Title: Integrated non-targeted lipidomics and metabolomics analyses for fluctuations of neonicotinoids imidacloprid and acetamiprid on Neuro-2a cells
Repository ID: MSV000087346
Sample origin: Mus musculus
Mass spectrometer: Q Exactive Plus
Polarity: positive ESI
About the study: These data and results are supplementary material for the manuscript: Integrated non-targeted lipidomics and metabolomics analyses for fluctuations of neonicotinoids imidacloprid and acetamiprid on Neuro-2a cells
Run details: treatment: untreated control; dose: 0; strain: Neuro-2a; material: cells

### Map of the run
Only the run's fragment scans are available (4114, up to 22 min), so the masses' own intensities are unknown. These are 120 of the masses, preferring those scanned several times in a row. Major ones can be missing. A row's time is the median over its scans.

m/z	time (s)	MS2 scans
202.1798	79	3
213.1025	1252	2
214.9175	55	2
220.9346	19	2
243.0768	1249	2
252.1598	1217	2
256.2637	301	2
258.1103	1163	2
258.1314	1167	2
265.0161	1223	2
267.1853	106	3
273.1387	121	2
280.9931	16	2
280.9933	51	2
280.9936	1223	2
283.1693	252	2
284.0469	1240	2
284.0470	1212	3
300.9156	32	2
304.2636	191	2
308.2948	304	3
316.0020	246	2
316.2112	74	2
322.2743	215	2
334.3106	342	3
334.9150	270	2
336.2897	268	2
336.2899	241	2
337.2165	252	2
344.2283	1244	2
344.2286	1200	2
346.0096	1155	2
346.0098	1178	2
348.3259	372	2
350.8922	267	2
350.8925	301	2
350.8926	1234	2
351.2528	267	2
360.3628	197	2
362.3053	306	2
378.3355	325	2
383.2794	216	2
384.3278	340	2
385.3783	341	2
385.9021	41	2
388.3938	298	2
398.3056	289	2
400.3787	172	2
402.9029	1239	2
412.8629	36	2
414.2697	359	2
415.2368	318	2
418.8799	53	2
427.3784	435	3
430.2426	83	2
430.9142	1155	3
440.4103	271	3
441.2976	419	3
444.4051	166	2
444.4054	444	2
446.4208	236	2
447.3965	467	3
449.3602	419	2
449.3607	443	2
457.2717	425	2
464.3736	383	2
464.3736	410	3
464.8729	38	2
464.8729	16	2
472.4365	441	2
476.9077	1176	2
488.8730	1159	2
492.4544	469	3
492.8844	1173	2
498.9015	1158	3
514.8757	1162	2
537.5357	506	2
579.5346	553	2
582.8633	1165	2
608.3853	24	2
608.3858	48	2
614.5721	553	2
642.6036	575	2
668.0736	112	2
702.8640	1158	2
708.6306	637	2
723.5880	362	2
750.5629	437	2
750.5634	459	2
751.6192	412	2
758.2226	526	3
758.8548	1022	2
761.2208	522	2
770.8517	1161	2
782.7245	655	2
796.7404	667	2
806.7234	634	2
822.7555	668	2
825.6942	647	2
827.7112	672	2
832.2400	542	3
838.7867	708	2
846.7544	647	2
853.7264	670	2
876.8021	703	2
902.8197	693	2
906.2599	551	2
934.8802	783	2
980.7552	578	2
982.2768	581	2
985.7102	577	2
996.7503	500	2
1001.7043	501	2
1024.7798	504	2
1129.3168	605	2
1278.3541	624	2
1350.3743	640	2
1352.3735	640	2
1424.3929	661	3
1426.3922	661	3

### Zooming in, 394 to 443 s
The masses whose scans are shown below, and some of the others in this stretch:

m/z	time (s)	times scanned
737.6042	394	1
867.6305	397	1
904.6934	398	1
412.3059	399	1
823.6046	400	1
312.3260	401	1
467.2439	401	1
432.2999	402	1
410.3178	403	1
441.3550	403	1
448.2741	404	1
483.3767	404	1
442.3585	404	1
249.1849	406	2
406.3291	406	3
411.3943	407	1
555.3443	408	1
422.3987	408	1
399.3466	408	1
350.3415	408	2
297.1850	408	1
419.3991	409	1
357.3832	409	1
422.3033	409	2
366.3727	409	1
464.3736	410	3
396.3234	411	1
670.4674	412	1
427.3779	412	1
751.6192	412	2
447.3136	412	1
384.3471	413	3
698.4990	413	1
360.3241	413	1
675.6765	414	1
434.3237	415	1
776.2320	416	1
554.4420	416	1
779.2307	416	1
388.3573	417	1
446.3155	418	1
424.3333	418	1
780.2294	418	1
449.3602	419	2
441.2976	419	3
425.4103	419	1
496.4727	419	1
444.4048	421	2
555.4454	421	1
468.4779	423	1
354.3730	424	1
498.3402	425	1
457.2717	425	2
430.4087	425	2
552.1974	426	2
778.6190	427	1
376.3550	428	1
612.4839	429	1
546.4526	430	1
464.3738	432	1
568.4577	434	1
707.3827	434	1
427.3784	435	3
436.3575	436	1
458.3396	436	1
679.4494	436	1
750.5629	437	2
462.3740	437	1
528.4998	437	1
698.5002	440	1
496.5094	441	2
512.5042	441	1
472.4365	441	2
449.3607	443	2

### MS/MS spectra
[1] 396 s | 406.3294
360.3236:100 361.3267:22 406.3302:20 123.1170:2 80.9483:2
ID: Tentative composition C23H45NNaO3+.
Possible structures for C23H45NO3 [M+Na]+ (probability): 7% 11-(dodecanoylamino)undecanoic acid, CCCCCCCCCCCC(=O)NCCCCCCCCCCC(=O)O; 4% 3-(hexadecanoylamino)-5-methylhexanoic acid, CCCCCCCCCCCCCCCC(=O)NC(CC(=O)O)CC(C)C; 89% other

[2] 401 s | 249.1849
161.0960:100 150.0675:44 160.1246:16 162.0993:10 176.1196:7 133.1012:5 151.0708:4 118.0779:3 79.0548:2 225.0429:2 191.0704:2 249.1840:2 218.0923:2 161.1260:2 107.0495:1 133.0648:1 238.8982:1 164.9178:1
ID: Assigned ions: 161.0960 C11H13O+, 133.1012 C10H13+. Likely formula C16H24O2 ([M+H]+, ion C16H25O2+).

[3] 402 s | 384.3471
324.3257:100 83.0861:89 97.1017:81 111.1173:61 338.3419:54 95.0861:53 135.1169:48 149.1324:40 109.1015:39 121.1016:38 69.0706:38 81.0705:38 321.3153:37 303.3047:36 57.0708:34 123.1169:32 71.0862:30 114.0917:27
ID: Neutral losses: CH2O2 to 338.3419. Assigned ions: 111.1173 C8H15+, 97.1017 C7H13+, 83.0861 C6H11+. The ion is C23H46NO3+.

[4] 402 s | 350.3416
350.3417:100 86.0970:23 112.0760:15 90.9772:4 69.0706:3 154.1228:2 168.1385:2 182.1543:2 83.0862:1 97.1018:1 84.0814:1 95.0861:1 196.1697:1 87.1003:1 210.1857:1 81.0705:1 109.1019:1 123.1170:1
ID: Assigned product ions: 112.0760 C6H10NO+, 86.0970 C5H12N+. Probably FA 18:1 amide of piperidine, C23H43NO, as [M+H]+.

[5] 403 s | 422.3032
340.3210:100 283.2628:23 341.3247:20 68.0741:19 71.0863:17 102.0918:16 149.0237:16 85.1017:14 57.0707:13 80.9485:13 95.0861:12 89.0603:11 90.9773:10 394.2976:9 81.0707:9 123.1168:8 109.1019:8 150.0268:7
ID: Tentative composition C23H45KNO3+. Another ion of the same compound would help confirm this.

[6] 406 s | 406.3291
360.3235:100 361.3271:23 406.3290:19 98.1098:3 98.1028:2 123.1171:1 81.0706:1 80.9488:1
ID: Tentative composition C23H45NNaO3+. A better scan would help confirm this.
Possible structures for C23H45NO3 [M+Na]+ (probability): 19% Serinolamide A, CCCCCCCCCCCCCC=CCCC(=O)N(C)C(CO)COC; 3% 11-(dodecanoylamino)undecanoic acid, CCCCCCCCCCCC(=O)NCCCCCCCCCCC(=O)O; 78% other

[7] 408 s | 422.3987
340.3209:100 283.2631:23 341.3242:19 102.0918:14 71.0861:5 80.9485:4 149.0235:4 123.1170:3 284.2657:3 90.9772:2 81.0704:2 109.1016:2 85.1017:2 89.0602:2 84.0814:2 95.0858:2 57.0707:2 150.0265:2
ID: The ion is C27H52NO2+.

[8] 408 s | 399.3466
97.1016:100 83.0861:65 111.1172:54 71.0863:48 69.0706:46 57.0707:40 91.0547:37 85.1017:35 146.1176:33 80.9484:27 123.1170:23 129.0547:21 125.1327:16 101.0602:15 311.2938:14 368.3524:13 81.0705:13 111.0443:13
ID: Likely formula C24H46O4 ([M+H]+, ion C24H47O4+).

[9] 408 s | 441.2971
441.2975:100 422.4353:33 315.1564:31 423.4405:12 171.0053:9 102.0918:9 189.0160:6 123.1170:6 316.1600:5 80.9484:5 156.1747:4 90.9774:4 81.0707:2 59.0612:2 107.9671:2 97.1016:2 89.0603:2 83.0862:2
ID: The ion is C26H42NaO4+.

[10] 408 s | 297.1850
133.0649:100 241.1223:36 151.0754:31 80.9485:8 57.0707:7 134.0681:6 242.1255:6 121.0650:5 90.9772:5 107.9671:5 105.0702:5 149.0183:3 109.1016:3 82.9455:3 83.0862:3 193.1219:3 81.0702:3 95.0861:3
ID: Assigned ions: 241.1223 C16H17O2+, 151.0754 C9H11O2+, 133.0649 C9H9O+. The ion is C20H25O2+.

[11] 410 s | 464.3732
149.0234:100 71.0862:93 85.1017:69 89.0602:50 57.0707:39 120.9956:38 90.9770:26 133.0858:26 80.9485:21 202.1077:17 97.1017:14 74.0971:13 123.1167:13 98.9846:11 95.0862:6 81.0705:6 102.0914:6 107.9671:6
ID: Assigned ions: 149.0234 C8H5O3+, 85.1017 C6H13+, 71.0862 C5H11+, 57.0707 C4H9+. Tentative composition C28H50NO4+.

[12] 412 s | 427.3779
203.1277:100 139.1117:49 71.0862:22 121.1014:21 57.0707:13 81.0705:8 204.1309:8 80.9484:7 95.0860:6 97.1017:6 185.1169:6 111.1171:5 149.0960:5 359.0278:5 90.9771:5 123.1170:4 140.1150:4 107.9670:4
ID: Assigned ions: 203.1277 C10H19O4+, 139.1117 C9H15O+, 121.1014 C9H13+, 71.0862 C5H11+. Likely formula C26H50O4 ([M+H]+, ion C26H51O4+). Likely class: Fatty Acyls.
Possible structures for C26H50O4 [M+H]+ (probability): 11% bis (2ethylhexyl) sebacate, CCCCC(CC)COC(=O)CCCCCCCCC(=O)OCC(CC)CCCC; 8% Dioctyl sebacate, CCCCCCCCOC(=O)CCCCCCCCC(=O)OCCCCCCCC; 81% other

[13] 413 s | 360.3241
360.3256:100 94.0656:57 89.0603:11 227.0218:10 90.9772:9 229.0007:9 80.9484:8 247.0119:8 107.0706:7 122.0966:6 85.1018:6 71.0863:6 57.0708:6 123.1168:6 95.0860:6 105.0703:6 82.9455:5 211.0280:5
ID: Tentatively the lipid FA 22:1 amide (C22H43NO, [M+Na]+). Another ion of the same compound would help confirm this.

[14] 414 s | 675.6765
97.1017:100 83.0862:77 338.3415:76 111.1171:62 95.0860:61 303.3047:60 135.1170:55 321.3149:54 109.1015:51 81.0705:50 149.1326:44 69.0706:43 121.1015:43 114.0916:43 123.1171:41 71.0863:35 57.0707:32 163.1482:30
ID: Elutes with scan 13, and together they fit one molecule, C22H43NO, as [M+Na]+ there and [2M+H]+ here. That would make the ion C44H87N2O2+.

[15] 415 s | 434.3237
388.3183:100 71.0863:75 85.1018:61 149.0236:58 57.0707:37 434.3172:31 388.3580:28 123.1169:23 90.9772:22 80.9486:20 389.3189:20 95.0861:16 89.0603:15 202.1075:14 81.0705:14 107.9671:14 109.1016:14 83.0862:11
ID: Small ions: 95.0861 C7H11+, 89.0603 C4H9O2+, 85.1018 C6H13+, 71.0863 C5H11+, 57.0707 C4H9+. Candidate ion formulas, none certain: C24H45NNaO4+, score 0.08.

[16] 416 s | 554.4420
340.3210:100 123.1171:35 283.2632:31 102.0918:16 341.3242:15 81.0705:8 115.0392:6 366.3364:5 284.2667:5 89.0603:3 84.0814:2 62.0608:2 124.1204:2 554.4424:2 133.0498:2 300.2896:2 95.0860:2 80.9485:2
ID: Fragment formulas: 340.3210 C21H42NO2+, 283.2632 C18H35O2+, 102.0918 C5H12NO+, 81.0705 C6H9+. The ion is C32H60NO6+. Likely class: Fatty Acyls.

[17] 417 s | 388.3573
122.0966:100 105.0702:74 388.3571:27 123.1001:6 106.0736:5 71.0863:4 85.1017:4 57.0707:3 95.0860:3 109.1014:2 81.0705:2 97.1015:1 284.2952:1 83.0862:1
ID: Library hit: CCCCCCCCCCCCCCCCCC(=O)NCCc1ccccc1; C26H45NO; [M+H]+. Chain, branch and double-bond positions are not determined.

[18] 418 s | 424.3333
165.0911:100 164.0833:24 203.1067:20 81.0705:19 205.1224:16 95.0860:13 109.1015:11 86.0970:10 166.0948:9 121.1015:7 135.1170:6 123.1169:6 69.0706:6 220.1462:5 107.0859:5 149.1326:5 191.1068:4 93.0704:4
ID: Fragments: 205.1224 C13H17O2+, 203.1067 C13H15O2+, 165.0911 C10H13O2+, 81.0705 C6H9+. Formula only (level 4): ion C29H44O2+; adduct uncertain.

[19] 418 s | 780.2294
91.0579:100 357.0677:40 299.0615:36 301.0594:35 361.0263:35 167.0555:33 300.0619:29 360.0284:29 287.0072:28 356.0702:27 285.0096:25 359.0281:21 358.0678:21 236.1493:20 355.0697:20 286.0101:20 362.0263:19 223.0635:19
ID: No annotation.

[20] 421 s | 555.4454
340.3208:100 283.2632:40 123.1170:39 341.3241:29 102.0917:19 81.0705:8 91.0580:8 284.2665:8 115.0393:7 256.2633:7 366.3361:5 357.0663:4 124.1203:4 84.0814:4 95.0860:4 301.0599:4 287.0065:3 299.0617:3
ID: Tentative composition C32H60NO6+. What was isolated is the M+1 isotope of that ion.

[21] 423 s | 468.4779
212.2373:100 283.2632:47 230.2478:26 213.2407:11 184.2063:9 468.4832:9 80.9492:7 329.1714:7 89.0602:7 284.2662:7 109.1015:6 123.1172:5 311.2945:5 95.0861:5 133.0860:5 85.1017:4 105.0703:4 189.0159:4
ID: Candidate ion formulas, none certain: C30H62NO2+, score 0.89. If right, neutral C30H61NO2, [M+H]+. Assuming C30H62NO2+: fragments: 283.2632 C18H35O2+, 230.2478 C14H32NO+, 212.2373 C14H30N+, 184.2063 C12H26N+.

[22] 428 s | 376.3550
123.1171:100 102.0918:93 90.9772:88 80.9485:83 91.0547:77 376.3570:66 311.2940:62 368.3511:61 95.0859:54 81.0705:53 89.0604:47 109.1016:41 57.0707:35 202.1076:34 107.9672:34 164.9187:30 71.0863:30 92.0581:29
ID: The ion is C23H47NNaO+. Another ion of the same compound would help confirm this.

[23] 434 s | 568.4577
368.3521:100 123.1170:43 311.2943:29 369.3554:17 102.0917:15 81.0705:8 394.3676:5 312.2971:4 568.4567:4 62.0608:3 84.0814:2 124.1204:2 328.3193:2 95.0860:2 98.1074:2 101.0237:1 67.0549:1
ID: The ion is C33H62NO6+. Likely class: Fatty Acyls.

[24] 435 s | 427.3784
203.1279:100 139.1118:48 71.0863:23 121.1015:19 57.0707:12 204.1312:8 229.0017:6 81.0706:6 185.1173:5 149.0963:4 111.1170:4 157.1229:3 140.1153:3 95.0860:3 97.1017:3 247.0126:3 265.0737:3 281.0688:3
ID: Likely formula C26H50O4 ([M+H]+, ion C26H51O4+). Likely class: Fatty Acyls.
Possible structures for C26H50O4 [M+H]+ (probability): 11% bis (2ethylhexyl) sebacate, CCCCC(CC)COC(=O)CCCCCCCCC(=O)OCC(CC)CCCC; 8% Dioctyl sebacate, CCCCCCCCOC(=O)CCCCCCCCC(=O)OCCCCCCCC; 81% other

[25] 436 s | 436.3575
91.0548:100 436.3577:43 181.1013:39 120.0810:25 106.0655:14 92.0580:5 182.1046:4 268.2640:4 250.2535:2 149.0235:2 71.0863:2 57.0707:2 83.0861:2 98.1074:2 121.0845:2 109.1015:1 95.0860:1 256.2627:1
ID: Tentatively N,N-dibenzylhexadecanamide, CCCCCCCCCCCCCCCC(=O)N(Cc1ccccc1)Cc1ccccc1 or a related isomer (C30H45NO, [M+H]+).

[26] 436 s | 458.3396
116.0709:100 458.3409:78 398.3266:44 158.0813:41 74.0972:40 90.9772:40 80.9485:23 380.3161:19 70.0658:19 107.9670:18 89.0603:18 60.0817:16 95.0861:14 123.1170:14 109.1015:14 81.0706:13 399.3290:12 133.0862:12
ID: Appears at about the same time as scan 25, and the two masses fit one molecule, C30H45NO, as [M+H]+ there and [M+Na]+ here. That would make the ion C30H45NNaO+.

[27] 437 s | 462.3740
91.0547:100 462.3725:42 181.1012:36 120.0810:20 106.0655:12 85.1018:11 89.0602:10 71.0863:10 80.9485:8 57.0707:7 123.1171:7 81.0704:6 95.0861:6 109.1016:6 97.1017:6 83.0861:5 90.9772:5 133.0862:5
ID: Tentatively the lipid FA 18:1 amide of dibenzylamine (C32H47NO, [M+H]+).

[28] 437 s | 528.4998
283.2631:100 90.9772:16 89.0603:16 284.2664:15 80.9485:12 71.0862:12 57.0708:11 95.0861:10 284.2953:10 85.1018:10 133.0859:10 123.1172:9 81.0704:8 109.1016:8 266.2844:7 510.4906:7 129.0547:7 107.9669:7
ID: Tentative composition C32H66NO4+.
Possible structures for C32H62O4 [M+NH4]+ (probability): 5% 4-tetradecanoyloxybutyl tetradecanoate, CCCCCCCCCCCCCC(=O)OCCCCOC(=O)CCCCCCCCCCCCC; 5% hexadecanoyl hexadecaneperoxoate, CCCCCCCCCCCCCCCC(=O)OOC(=O)CCCCCCCCCCCCCCC; 90% other

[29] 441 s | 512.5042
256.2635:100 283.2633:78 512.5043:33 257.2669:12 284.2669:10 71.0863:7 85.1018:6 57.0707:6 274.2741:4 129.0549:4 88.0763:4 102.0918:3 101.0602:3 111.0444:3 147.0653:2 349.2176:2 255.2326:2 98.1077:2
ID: The ion is C32H66NO3+.

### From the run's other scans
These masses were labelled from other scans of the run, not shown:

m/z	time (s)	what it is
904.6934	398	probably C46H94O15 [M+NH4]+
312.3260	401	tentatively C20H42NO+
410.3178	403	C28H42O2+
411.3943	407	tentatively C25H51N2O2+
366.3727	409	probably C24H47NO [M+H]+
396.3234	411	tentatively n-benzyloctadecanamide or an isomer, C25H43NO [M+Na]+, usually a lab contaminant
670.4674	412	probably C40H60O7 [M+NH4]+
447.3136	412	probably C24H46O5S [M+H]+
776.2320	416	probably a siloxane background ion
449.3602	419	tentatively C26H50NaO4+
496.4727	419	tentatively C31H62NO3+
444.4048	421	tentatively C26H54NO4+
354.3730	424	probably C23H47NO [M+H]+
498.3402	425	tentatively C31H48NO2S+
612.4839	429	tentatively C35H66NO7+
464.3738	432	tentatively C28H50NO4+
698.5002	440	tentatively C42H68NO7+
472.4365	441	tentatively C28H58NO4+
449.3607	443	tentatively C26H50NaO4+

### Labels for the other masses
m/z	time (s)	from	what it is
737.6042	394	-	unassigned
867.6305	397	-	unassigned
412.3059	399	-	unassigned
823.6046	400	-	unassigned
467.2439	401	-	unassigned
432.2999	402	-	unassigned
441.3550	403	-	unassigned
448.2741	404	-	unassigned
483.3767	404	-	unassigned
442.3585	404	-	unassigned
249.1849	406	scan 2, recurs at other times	probably C16H24O2 [M+H]+ (perhaps background, or a peak's tail)
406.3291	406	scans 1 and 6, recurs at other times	tentatively C23H45NNaO3+ (perhaps background, or a peak's tail)
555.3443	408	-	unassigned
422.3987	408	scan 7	C27H52NO2+
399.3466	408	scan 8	probably C24H46O4 [M+H]+
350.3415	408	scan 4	likely FA 18:1 amide of piperidine, C23H43NO [M+H]+
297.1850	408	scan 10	C20H25O2+
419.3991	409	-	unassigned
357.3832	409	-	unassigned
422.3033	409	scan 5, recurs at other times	tentatively C23H45KNO3+ (perhaps background, or a peak's tail)
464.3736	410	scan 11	tentatively C28H50NO4+
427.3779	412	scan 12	probably C26H50O4 [M+H]+
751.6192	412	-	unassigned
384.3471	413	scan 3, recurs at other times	C23H46NO3+ (perhaps background, or a peak's tail)
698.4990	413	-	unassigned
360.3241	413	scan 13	tentatively FA 22:1 amide, C22H43NO [M+Na]+, usually a lab contaminant
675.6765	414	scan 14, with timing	probably [2M+H]+ of the molecule that gives 360.3241 (tentatively FA 22:1 amide), usually a lab contaminant
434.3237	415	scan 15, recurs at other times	unassigned (perhaps background, or a peak's tail)
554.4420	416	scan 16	C32H60NO6+
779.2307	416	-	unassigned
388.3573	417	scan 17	putatively CCCCCCCCCCCCCCCCCC(=O)NCCc1ccccc1 or an isomer, C26H45NO [M+H]+
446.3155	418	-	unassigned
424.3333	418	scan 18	C29H44O2+
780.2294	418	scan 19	unassigned
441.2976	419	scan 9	probably C26H42NaO4+
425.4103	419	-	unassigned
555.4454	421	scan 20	perhaps an isotope peak of C32H60NO6+
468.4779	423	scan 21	unassigned
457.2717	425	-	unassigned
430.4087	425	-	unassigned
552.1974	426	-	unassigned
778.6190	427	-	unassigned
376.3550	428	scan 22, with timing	probably [M+Na]+ of the molecule that gives 354.3730 (C23H47NO)
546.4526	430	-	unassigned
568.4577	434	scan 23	C33H62NO6+
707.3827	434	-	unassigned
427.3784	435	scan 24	probably C26H50O4 [M+H]+
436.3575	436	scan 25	tentatively N,N-dibenzylhexadecanamide or an isomer, C30H45NO [M+H]+, usually a lab contaminant
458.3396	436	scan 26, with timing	probably [M+Na]+ of the molecule that gives 436.3575 (tentatively N,N-dibenzylhexadecanamide or an isomer), usually a lab contaminant
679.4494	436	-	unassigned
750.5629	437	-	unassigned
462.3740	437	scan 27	tentatively FA 18:1 amide of dibenzylamine, C32H47NO [M+H]+, usually a lab contaminant
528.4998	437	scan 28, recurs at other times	tentatively C32H66NO4+ (perhaps background, or a peak's tail)
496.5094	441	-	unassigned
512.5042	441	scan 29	C32H66NO3+

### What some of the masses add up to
- At 413 s, 2 masses probably come from one molecule, tentatively FA 22:1 amide (C22H43NO), usually a lab contaminant: 360.3241 [M+Na]+ and 675.6765 [2M+H]+.
- At 424 s, 2 masses probably come from one molecule, C23H47NO: 354.3730 [M+H]+ and 376.3550 [M+Na]+.
- At 436 s, 2 masses probably come from one molecule, tentatively N,N-dibenzylhexadecanamide or an isomer (C30H45NO), usually a lab contaminant: 436.3575 [M+H]+ and 458.3396 [M+Na]+.